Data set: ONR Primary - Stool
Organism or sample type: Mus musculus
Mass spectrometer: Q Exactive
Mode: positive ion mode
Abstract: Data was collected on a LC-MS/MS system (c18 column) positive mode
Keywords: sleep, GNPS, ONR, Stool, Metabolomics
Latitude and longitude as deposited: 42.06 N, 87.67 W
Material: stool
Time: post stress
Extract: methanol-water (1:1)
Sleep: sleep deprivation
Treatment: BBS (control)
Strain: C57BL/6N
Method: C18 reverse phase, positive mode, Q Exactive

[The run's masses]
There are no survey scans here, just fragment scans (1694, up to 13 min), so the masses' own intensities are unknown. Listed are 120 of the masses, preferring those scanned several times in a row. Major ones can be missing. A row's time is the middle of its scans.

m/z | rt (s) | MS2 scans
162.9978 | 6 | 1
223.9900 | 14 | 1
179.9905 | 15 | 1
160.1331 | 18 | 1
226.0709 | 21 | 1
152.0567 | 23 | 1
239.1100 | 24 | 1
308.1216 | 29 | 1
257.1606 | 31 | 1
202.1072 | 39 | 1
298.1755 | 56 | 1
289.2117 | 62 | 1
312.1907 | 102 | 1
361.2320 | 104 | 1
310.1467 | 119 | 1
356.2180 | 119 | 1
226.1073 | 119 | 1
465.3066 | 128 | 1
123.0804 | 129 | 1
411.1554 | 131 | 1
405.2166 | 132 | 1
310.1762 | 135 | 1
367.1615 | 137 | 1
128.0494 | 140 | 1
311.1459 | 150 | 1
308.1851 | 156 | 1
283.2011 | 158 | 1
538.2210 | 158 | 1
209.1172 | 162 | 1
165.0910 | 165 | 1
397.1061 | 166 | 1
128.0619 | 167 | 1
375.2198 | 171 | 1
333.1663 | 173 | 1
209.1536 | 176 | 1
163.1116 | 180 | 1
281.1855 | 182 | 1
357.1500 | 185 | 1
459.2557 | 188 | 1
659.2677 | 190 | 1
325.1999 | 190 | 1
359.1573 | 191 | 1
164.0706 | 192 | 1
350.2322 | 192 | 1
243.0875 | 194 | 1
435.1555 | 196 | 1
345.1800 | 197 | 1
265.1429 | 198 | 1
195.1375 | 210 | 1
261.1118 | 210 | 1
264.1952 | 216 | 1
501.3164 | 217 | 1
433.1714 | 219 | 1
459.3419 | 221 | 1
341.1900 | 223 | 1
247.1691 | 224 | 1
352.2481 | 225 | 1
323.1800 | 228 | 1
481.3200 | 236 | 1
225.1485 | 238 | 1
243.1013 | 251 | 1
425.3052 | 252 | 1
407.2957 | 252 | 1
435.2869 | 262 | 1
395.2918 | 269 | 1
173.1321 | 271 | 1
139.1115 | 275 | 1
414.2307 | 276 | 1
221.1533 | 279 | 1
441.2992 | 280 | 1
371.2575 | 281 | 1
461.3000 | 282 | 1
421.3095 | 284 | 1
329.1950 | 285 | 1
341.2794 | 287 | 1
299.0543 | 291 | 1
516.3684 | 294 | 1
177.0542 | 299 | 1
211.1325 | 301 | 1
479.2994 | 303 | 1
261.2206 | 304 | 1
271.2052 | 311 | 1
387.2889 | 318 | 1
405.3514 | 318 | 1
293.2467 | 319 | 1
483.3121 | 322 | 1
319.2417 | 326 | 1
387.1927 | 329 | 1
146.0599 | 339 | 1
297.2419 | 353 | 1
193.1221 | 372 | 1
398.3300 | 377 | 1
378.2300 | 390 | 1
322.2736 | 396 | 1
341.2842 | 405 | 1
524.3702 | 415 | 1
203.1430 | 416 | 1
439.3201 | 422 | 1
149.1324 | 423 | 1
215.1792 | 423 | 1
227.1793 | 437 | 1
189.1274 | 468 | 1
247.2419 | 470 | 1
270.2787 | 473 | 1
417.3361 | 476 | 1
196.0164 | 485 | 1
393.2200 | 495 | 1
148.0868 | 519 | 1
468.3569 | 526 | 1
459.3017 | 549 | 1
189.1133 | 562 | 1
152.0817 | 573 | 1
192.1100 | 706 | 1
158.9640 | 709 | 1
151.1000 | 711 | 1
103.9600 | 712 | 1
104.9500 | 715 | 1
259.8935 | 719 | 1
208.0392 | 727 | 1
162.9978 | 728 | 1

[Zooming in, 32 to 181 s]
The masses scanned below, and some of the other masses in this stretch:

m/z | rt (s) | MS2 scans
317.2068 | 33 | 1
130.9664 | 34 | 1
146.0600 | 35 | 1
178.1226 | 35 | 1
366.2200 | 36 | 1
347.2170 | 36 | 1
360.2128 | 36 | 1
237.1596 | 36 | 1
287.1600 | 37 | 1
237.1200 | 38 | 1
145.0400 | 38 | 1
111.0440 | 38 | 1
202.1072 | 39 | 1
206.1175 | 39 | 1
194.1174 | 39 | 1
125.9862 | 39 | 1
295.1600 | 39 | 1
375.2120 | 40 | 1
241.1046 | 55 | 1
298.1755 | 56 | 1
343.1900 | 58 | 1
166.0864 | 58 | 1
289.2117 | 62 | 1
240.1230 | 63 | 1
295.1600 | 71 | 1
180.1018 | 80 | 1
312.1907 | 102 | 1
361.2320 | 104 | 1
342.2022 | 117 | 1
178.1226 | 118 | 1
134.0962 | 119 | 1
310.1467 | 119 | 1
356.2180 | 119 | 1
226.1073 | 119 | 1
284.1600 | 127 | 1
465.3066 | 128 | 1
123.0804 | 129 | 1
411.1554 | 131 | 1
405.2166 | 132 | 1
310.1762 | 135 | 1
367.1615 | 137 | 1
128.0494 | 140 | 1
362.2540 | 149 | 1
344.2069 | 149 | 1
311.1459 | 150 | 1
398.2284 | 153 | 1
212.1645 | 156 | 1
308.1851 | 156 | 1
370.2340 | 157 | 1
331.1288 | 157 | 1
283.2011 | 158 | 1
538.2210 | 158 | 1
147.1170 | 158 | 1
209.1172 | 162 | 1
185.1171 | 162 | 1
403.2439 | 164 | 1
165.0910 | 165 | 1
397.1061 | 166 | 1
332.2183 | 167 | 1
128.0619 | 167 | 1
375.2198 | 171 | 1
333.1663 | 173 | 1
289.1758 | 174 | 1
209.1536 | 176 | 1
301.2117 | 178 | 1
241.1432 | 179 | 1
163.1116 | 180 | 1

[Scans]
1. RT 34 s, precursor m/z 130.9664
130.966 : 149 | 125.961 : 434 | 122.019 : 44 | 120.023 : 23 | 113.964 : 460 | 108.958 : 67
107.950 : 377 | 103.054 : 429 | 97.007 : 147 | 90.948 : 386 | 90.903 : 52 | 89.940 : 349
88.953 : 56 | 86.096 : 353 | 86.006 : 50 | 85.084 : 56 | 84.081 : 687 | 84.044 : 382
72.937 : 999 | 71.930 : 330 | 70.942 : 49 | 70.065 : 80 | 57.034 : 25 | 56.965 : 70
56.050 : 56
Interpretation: Likely inorganic or metal-containing ion. (p = 0.80)

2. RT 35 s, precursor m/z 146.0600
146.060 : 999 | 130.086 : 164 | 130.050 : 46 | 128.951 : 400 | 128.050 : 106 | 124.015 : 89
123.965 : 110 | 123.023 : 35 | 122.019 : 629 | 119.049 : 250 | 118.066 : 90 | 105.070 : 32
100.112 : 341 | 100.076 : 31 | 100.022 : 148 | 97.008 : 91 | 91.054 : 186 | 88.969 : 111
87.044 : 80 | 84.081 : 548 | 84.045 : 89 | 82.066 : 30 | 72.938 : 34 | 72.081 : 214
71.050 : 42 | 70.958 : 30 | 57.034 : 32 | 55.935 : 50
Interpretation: Ion formula probably C9H8NO+. Much of the strong signal is not assigned to this ion.

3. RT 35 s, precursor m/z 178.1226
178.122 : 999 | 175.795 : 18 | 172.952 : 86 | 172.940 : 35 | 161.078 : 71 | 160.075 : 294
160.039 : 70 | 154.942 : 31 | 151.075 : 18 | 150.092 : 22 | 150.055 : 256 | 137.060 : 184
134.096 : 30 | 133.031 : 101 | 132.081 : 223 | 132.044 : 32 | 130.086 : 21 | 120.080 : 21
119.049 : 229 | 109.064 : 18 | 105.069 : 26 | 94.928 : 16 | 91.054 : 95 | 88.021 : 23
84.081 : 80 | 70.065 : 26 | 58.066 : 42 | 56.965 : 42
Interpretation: Composition C11H16NO+; not identified further. This scan alone may not settle the call.

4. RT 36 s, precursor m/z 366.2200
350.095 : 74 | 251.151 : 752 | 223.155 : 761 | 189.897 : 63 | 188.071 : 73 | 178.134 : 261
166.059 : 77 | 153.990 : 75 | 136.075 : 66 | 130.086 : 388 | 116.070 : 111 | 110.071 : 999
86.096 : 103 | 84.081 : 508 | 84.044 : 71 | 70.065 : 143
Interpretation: Low-mass fragments fit 130.086 C6H12NO2+, 116.070 C5H10NO2+, 110.071 C5H8N3+, 86.096 C5H12N+, 84.081 C5H10N+, 84.044 C4H6NO+, 70.065 C4H8N+.

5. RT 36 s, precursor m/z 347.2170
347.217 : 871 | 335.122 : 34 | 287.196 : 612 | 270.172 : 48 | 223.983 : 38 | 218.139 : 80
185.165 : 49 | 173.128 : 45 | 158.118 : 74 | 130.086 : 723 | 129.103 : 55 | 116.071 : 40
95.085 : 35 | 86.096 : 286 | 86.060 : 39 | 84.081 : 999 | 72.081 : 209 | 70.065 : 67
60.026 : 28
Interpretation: Likely formula C16H30N2O6 ([M+H]+, ion C16H31N2O6+). (p = 0.72). Likely class: Carboxylic acids and derivatives.
Assigned peaks:
- 70.065 C4H8N+
- 72.081 C4H10N+
- 84.081 C5H10N+
- 86.096 C5H12N+
- 116.071 C5H10NO2+
- 129.103 C6H13N2O+
- 130.086 C6H12NO2+
- 158.118 C8H16NO2+
- 173.128 C8H17N2O2+
- 185.165 C10H21N2O+
- 218.139 C10H20NO4+
- 287.196 C14H27N2O4+ (loss of C2H4O2)
- 347.217 C16H31N2O6+ (precursor)

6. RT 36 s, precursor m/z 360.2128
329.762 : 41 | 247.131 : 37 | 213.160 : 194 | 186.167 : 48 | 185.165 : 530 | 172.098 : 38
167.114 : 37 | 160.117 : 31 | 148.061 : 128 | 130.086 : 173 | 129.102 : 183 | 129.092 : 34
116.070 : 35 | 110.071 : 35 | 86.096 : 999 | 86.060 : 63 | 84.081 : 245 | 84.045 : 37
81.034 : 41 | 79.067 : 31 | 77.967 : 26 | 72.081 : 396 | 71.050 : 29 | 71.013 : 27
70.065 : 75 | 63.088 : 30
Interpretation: Likely formula C16H29N3O6 ([M+H]+, ion C16H30N3O6+). (p = 0.97).
Chance of each structure for C16H29N3O6 [M+H]+:
- Val-Ile-Glu, CCC(C)C(NC(=O)C(N)C(C)C)C(=O)NC(CCC(=O)O)C(=O)O: 0.06
- Leu-Val-Glu, CC(C)CC(N)C(=O)NC(C(=O)NC(CCC(=O)O)C(=O)O)C(C)C: 0.04
- Ile-Val-Glu, CCC(C)C(N)C(=O)NC(C(=O)NC(CCC(=O)O)C(=O)O)C(C)C: 0.04
- none of these: 0.86
Assigned peaks:
- 70.065 C4H8N+
- 72.081 C4H10N+
- 81.034 C5H5O+
- 84.081 C5H10N+
- 86.060 C4H8NO+
- 86.096 C5H12N+
- 129.102 C6H13N2O+
- 130.086 C6H12NO2+
- 148.061 C5H10NO4+
- 185.165 C10H21N2O+
- 213.160 C11H21N2O2+

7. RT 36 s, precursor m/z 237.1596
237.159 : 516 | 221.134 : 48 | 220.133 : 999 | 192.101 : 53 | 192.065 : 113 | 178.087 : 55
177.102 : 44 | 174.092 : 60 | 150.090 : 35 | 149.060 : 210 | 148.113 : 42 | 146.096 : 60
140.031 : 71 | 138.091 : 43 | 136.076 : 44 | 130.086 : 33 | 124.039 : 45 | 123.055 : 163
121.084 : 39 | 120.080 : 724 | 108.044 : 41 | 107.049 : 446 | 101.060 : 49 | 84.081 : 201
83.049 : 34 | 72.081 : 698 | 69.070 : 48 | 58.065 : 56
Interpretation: [M+H]+ of C13H20N2O2; best candidate, uncertain: N-(4-aminobutyl)-3-(4-hydroxyphenyl)propanimidic acid, NCCCCNC(=O)CCc1ccc(O)cc1. (p = 0.61).
Chance of each structure for C13H20N2O2 [M+H]+:
- N-(4-aminobutyl)-3-(4-hydroxyphenyl)propanimidic acid, NCCCCNC(=O)CCc1ccc(O)cc1: 0.61
- N-(4-aminobutyl)-3-(2-hydroxyphenyl)propanamide, NCCCCNC(=O)CCc1ccccc1O: 0.04
- none of these: 0.35
Assigned peaks:
- 58.065 C3H8N+
- 69.070 C5H9+
- 72.081 C4H10N+
- 84.081 C5H10N+
- 101.060 C5H9O2+
- 107.049 C7H7O+
- 108.044 C6H6NO+
- 120.080 C8H10N+
- 123.055 C6H7N2O+
- 124.039 C6H6NO2+
- 136.076 C8H10NO+
- 138.091 C8H12NO+ (loss of C5H9NO)
- 146.096 C10H12N+ (loss of C3H9NO2)
- 149.060 C9H9O2+ (loss of C4H12N2)
- 174.092 C11H12NO+
- 177.102 C10H13N2O+ (loss of C3H8O)
- 178.087 C10H12NO2+ (loss of C3H9N)
- 192.101 C11H14NO2+ (loss of C2H7N)
- 220.133 C13H18NO2+ (loss of NH3)
- 237.159 C13H21N2O2+ (precursor)

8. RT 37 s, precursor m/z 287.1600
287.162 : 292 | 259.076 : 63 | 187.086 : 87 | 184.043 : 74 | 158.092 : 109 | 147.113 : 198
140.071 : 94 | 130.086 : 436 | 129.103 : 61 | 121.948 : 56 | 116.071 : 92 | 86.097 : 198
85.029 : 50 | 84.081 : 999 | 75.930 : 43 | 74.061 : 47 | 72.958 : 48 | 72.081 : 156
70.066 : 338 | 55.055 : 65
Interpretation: Likely formula C13H22N2O5 ([M+H]+, ion C13H23N2O5+). (p = 0.84). Likely class: Carboxylic acids and derivatives.
Assigned peaks:
- 55.055 C4H7+
- 70.066 C4H8N+
- 72.081 C4H10N+
- 74.061 C3H8NO+
- 84.081 C5H10N+
- 85.029 C4H5O2+
- 86.097 C5H12N+
- 116.071 C5H10NO2+
- 130.086 C6H12NO2+
- 140.071 C7H10NO2+
- 147.113 C6H15N2O2+
- 187.086 C11H11N2O+
- 287.162 C13H23N2O5+ (precursor)

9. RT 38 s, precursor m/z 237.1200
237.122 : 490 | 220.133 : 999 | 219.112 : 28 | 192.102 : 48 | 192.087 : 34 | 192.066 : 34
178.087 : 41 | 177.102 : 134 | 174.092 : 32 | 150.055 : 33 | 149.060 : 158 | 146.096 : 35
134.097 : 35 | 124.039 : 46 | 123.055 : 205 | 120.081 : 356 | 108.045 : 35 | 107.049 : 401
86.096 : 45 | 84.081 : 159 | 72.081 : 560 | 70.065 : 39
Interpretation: Low-mass fragments fit 84.081 C5H10N+, 72.081 C4H10N+.

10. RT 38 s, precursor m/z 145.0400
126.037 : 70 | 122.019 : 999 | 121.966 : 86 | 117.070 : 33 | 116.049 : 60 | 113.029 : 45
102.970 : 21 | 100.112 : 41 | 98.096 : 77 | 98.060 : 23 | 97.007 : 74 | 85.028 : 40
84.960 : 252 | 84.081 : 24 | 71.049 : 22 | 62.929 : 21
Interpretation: Not annotated.

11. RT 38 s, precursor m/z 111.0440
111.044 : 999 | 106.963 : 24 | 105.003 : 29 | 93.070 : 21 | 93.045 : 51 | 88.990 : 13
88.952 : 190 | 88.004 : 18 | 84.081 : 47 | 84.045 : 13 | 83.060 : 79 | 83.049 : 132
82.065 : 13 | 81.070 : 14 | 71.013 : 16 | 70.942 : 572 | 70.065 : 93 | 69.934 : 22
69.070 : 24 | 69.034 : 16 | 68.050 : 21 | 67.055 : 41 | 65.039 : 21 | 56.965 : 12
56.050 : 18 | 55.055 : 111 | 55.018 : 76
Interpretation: Neutral losses: CO to 83.049. Low-mass fragments fit 83.049 C5H7O+, 67.055 C5H7+, 55.055 C4H7+, 55.018 C3H3O+.

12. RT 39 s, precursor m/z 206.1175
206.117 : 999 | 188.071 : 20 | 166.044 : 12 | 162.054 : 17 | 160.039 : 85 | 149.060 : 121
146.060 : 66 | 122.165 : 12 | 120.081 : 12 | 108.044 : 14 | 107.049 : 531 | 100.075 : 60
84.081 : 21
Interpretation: Likely formula C12H15NO2 ([M+H]+, ion C12H16NO2+). (p = 0.74).
Chance of each structure:
- N-cyclopropyl-3-(4-hydroxyphenyl)propanamide, O=C(CCc1ccc(O)cc1)NC1CC1 as [M+H]+: 0.43
- O=C(CCc1ccc(O)cc1)NCCCO as [M+H-H2O]+ (in silico): 0.03
- none of these: 0.54
Assigned peaks:
- 84.081 C5H10N+
- 100.075 C5H10NO+
- 107.049 C7H7O+ (loss of C5H9NO)
- 146.060 C9H8NO+ (loss of C3H8O)
- 149.060 C9H9O2+ (loss of C3H7N)
- 206.117 C12H16NO2+ (precursor)

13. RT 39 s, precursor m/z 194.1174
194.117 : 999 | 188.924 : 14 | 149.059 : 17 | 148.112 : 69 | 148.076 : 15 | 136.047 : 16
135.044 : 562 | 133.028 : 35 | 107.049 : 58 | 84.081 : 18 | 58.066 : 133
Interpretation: Tentatively (4-carboxyphenyl)methyl-trimethylazanium, C[N+](C)(C)Cc1ccc(C(=O)O)cc1 or a related isomer (C11H16NO2, [M]+). (p = 0.52).
Chance of each structure for C11H16NO2 [M]+:
- (4-carboxyphenyl)methyl-trimethylazanium, C[N+](C)(C)Cc1ccc(C(=O)O)cc1: 0.49
- (3-carboxyphenyl)methyl-trimethylazanium, C[N+](C)(C)Cc1cccc(C(=O)O)c1: 0.06
- none of these: 0.45
Assigned peaks:
- 58.066 C3H8N+
- 107.049 C7H7O+ (loss of C4H9NO)
- 135.044 C8H7O2+ (loss of C3H9N)
- 148.112 C10H14N+ (loss of CH2O2)
- 194.117 C11H16NO2+ (precursor)

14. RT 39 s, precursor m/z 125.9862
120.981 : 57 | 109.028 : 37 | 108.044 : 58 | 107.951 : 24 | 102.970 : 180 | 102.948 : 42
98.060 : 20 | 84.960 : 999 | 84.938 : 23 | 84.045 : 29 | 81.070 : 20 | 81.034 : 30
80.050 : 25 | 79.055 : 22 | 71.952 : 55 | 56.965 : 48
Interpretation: Probably not a sample metabolite as such: calcium adduct ion, CaC3H4NO2+. (p = 0.65)

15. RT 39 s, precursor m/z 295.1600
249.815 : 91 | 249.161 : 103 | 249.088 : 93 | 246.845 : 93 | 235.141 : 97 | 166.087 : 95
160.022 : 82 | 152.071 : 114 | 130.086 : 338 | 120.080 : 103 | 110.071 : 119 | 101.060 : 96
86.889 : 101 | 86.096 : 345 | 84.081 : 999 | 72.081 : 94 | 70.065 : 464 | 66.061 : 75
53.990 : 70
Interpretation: Low-mass fragments fit 130.086 C6H12NO2+, 110.071 C5H8N3+, 86.096 C5H12N+, 84.081 C5H10N+, 72.081 C4H10N+, 70.065 C4H8N+.

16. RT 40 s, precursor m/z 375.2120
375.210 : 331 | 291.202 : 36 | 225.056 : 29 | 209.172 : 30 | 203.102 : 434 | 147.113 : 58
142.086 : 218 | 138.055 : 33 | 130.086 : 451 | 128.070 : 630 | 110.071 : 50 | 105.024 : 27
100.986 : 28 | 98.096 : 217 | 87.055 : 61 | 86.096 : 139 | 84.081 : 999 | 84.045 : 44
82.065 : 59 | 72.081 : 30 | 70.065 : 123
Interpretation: Ion formula probably C17H31N2O7+. Another ion of the same compound would help confirm this. (p = 0.68).
Assigned peaks:
- 70.065 C4H8N+
- 82.065 C5H8N+
- 84.045 C4H6NO+
- 84.081 C5H10N+
- 86.096 C5H12N+
- 87.055 C3H7N2O+
- 98.096 C6H12N+
- 128.070 C6H10NO2+
- 130.086 C6H12NO2+
- 142.086 C7H12NO2+
- 147.113 C6H15N2O2+
- 203.102 C8H15N2O4+
- 375.210 C17H31N2O7+ (precursor)

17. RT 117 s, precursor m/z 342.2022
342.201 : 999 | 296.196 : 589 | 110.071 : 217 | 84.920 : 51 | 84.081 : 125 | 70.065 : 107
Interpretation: Ion formula probably C16H28N3O5+. (p = 0.64).
Assigned peaks:
- 70.065 C4H8N+
- 84.081 C5H10N+
- 110.071 C5H8N3+
- 296.196 C15H26N3O3+ (loss of CH2O2)
- 342.201 C16H28N3O5+ (precursor)

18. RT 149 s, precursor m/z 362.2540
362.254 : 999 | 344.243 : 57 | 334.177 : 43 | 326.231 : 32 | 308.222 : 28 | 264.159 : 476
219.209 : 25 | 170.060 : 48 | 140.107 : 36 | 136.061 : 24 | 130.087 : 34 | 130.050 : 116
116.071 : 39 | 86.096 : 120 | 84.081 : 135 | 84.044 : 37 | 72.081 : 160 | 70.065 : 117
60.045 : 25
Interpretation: Ion C18H36NO6+; neutral C18H35NO6, RDBE 2; structure open.
Assigned peaks:
- 60.045 C2H6NO+
- 70.065 C4H8N+
- 72.081 C4H10N+
- 84.044 C4H6NO+
- 84.081 C5H10N+
- 86.096 C5H12N+
- 116.071 C5H10NO2+
- 130.050 C5H8NO3+
- 130.087 C6H12NO2+
- 140.107 C8H14NO+
- 264.159 C15H22NO3+
- 308.222 C18H30NO3+ (loss of 3 H2O)
- 326.231 C18H32NO4+ (loss of 2 H2O)
- 344.243 C18H34NO5+ (loss of H2O)
- 362.254 C18H36NO6+ (precursor)

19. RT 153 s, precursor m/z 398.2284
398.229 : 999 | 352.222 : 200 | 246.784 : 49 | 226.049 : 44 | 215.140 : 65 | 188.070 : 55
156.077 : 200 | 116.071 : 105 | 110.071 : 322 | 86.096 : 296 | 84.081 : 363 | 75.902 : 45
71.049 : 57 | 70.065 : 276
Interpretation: Ion formula probably C19H32N3O6+. (p = 0.69).
Assigned peaks:
- 70.065 C4H8N+
- 71.049 C4H7O+
- 84.081 C5H10N+
- 86.096 C5H12N+
- 110.071 C5H8N3+
- 116.071 C5H10NO2+
- 156.077 C6H10N3O2+
- 188.070 C11H10NO2+
- 215.140 C10H19N2O3+
- 352.222 C18H30N3O4+ (loss of CH2O2)
- 398.229 C19H32N3O6+ (precursor)

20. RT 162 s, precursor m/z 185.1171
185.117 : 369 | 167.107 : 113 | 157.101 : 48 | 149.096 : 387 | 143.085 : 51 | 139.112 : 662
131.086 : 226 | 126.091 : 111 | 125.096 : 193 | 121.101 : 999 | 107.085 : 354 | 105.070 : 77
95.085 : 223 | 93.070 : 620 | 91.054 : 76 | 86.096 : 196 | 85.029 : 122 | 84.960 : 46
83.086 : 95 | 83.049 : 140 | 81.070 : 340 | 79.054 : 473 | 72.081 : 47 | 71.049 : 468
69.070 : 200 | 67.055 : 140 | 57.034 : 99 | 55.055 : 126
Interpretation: Precursor ion composition C10H17O3+; no structure assigned.
Assigned peaks:
- 55.055 C4H7+
- 57.034 C3H5O+
- 67.055 C5H7+
- 69.070 C5H9+
- 71.049 C4H7O+
- 79.054 C6H7+
- 81.070 C6H9+
- 83.049 C5H7O+
- 83.086 C6H11+
- 85.029 C4H5O2+
- 91.054 C7H7+
- 93.070 C7H9+ (loss of C3H8O3)
- 95.085 C7H11+ (loss of C3H6O3)
- 105.070 C8H9+
- 107.085 C8H11+ (loss of C2H6O3)
- 121.101 C9H13+ (loss of CH2O2 + H2O)
- 125.096 C8H13O+ (loss of C2H4O2)
- 131.086 C10H11+ (loss of 3 H2O)
- 139.112 C9H15O+ (loss of CH2O2)
- 149.096 C10H13O+ (loss of 2 H2O)
- 167.107 C10H15O2+ (loss of H2O)
- 185.117 C10H17O3+ (precursor)

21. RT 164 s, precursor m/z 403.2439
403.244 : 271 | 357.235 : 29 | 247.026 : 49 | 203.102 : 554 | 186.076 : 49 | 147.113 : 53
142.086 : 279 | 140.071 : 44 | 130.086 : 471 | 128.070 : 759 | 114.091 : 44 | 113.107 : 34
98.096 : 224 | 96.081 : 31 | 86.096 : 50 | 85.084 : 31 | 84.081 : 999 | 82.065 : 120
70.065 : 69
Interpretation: C19H35N2O7+ fits the precursor's mass; [M+H]+ of C19H34N2O7. Structure not assigned.
Assigned peaks:
- 70.065 C4H8N+
- 82.065 C5H8N+
- 84.081 C5H10N+
- 86.096 C5H12N+
- 98.096 C6H12N+
- 114.091 C6H12NO+
- 128.070 C6H10NO2+
- 130.086 C6H12NO2+
- 140.071 C7H10NO2+
- 142.086 C7H12NO2+
- 147.113 C6H15N2O2+
- 186.076 C8H12NO4+
- 203.102 C8H15N2O4+
- 403.244 C19H35N2O7+ (precursor)

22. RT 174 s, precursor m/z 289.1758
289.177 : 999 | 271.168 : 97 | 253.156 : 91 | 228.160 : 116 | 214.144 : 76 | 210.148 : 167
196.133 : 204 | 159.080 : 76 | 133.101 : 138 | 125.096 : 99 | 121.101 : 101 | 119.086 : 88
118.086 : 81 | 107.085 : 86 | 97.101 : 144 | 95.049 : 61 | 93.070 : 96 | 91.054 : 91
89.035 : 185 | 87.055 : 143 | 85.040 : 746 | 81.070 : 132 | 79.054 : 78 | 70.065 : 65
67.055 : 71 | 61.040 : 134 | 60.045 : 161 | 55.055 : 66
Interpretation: Level 4: C13H24N2O5 | [M+H]+.
Assigned peaks:
- 55.055 C4H7+
- 60.045 C2H6NO+
- 67.055 C5H7+
- 70.065 C4H8N+
- 79.054 C6H7+
- 81.070 C6H9+
- 85.040 C3H5N2O+
- 87.055 C3H7N2O+
- 89.035 C2H5N2O2+
- 91.054 C7H7+
- 93.070 C7H9+
- 95.049 C6H7O+
- 97.101 C7H13+
- 107.085 C8H11+
- 118.086 C5H12NO2+
- 119.086 C9H11+
- 121.101 C9H13+
- 125.096 C8H13O+
- 133.101 C10H13+
- 159.080 C11H11O+
- 196.133 C11H18NO2+ (loss of C2H7NO3)
- 210.148 C12H20NO2+ (loss of CH5NO3)
- 214.144 C11H20NO3+ (loss of C2H5NO2)
- 228.160 C12H22NO3+ (loss of CH3NO2)
- 289.177 C13H25N2O5+ (precursor)

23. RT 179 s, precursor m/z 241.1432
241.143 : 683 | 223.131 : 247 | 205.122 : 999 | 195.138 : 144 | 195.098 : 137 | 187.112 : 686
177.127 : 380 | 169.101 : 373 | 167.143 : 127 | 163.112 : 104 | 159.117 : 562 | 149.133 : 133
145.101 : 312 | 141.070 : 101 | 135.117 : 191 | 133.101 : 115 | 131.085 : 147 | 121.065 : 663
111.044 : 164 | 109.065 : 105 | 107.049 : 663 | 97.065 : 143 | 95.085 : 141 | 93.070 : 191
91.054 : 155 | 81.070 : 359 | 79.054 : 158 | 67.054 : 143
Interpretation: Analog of Isolactarorufin (CC1(C)CC2C(C1)C(C)(O)C13CC1(COC3=O)C2O); mass difference -26.0157, -C2H2. Likely C13H20O4, observed as [M+H]+. The scaffold is a hypothesis.
Assigned peaks:
- 67.054 C5H7+
- 79.054 C6H7+
- 81.070 C6H9+
- 91.054 C7H7+
- 93.070 C7H9+
- 95.085 C7H11+
- 107.049 C7H7O+
- 109.065 C7H9O+
- 121.065 C8H9O+
- 131.085 C10H11+
- 133.101 C10H13+
- 135.117 C10H15+
- 141.070 C11H9+
- 145.101 C11H13+
- 149.133 C11H17+ (loss of C2H4O4)
- 159.117 C12H15+
- 163.112 C11H15O+ (loss of C2H6O3)
- 169.101 C13H13+
- 177.127 C12H17O+ (loss of CH2O2 + H2O)
- 187.112 C13H15O+ (loss of 3 H2O)
- 195.138 C12H19O2+ (loss of CH2O2)
- 205.122 C13H17O2+ (loss of 2 H2O)
- 241.143 C13H21O4+ (precursor)

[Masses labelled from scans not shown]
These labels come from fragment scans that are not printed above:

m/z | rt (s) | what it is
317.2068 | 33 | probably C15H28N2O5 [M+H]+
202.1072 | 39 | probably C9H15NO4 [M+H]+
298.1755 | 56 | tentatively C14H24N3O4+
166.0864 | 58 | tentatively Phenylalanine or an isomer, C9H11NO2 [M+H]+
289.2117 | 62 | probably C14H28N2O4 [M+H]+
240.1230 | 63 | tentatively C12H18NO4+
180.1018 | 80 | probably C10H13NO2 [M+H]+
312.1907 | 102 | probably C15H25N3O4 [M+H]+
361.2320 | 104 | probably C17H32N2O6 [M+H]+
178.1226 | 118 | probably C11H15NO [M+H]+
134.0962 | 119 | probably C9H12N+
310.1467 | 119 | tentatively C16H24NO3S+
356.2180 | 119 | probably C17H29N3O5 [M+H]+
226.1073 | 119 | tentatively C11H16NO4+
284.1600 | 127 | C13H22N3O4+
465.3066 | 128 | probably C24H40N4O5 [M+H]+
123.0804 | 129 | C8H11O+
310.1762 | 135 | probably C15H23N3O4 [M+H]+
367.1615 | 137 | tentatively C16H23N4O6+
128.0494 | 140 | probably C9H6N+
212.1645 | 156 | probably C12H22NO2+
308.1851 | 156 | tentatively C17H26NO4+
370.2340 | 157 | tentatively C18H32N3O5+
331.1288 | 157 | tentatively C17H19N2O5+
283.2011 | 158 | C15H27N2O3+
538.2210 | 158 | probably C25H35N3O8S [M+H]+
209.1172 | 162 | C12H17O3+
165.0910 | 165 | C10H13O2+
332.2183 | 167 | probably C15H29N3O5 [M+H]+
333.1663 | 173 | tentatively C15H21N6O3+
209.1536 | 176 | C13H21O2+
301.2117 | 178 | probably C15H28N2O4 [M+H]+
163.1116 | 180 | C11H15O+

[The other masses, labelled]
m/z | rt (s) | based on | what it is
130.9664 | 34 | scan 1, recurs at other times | probably an inorganic or metal-containing ion (perhaps background, or a peak's tail)
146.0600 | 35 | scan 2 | tentatively C9H8NO+ (the spectrum may be mixed)
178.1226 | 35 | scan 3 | probably C11H16NO+
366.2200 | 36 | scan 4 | unknown
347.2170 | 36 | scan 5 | probably C16H30N2O6 [M+H]+
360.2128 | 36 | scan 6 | probably C16H29N3O6 [M+H]+
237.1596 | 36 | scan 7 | tentatively N-(4-aminobutyl)-3-(4-hydroxyphenyl)propanimidic acid, C13H20N2O2 [M+H]+
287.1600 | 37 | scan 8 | probably C13H22N2O5 [M+H]+
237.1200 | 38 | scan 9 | unknown
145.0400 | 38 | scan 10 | unknown
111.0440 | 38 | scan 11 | unknown
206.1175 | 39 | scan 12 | probably C12H15NO2 [M+H]+
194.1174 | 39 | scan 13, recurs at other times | tentatively (4-carboxyphenyl)methyl-trimethylazanium or an isomer, C11H16NO2 [M]+, usually a lab contaminant (perhaps background, or a peak's tail)
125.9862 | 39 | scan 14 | probably a calcium adduct ion
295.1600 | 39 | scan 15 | unknown
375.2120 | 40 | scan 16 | tentatively C17H31N2O7+
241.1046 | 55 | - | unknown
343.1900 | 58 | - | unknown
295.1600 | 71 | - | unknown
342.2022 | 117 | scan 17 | tentatively C16H28N3O5+
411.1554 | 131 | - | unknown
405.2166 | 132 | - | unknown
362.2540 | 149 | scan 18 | C18H36NO6+
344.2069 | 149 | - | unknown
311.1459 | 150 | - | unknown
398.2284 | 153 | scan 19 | tentatively C19H32N3O6+
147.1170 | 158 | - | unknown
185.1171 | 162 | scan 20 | C10H17O3+
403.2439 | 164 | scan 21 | probably C19H34N2O7 [M+H]+
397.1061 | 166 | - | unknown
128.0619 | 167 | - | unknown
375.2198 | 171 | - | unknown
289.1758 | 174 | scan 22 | probably C13H24N2O5 [M+H]+
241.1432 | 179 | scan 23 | probably C13H20O4 [M+H]+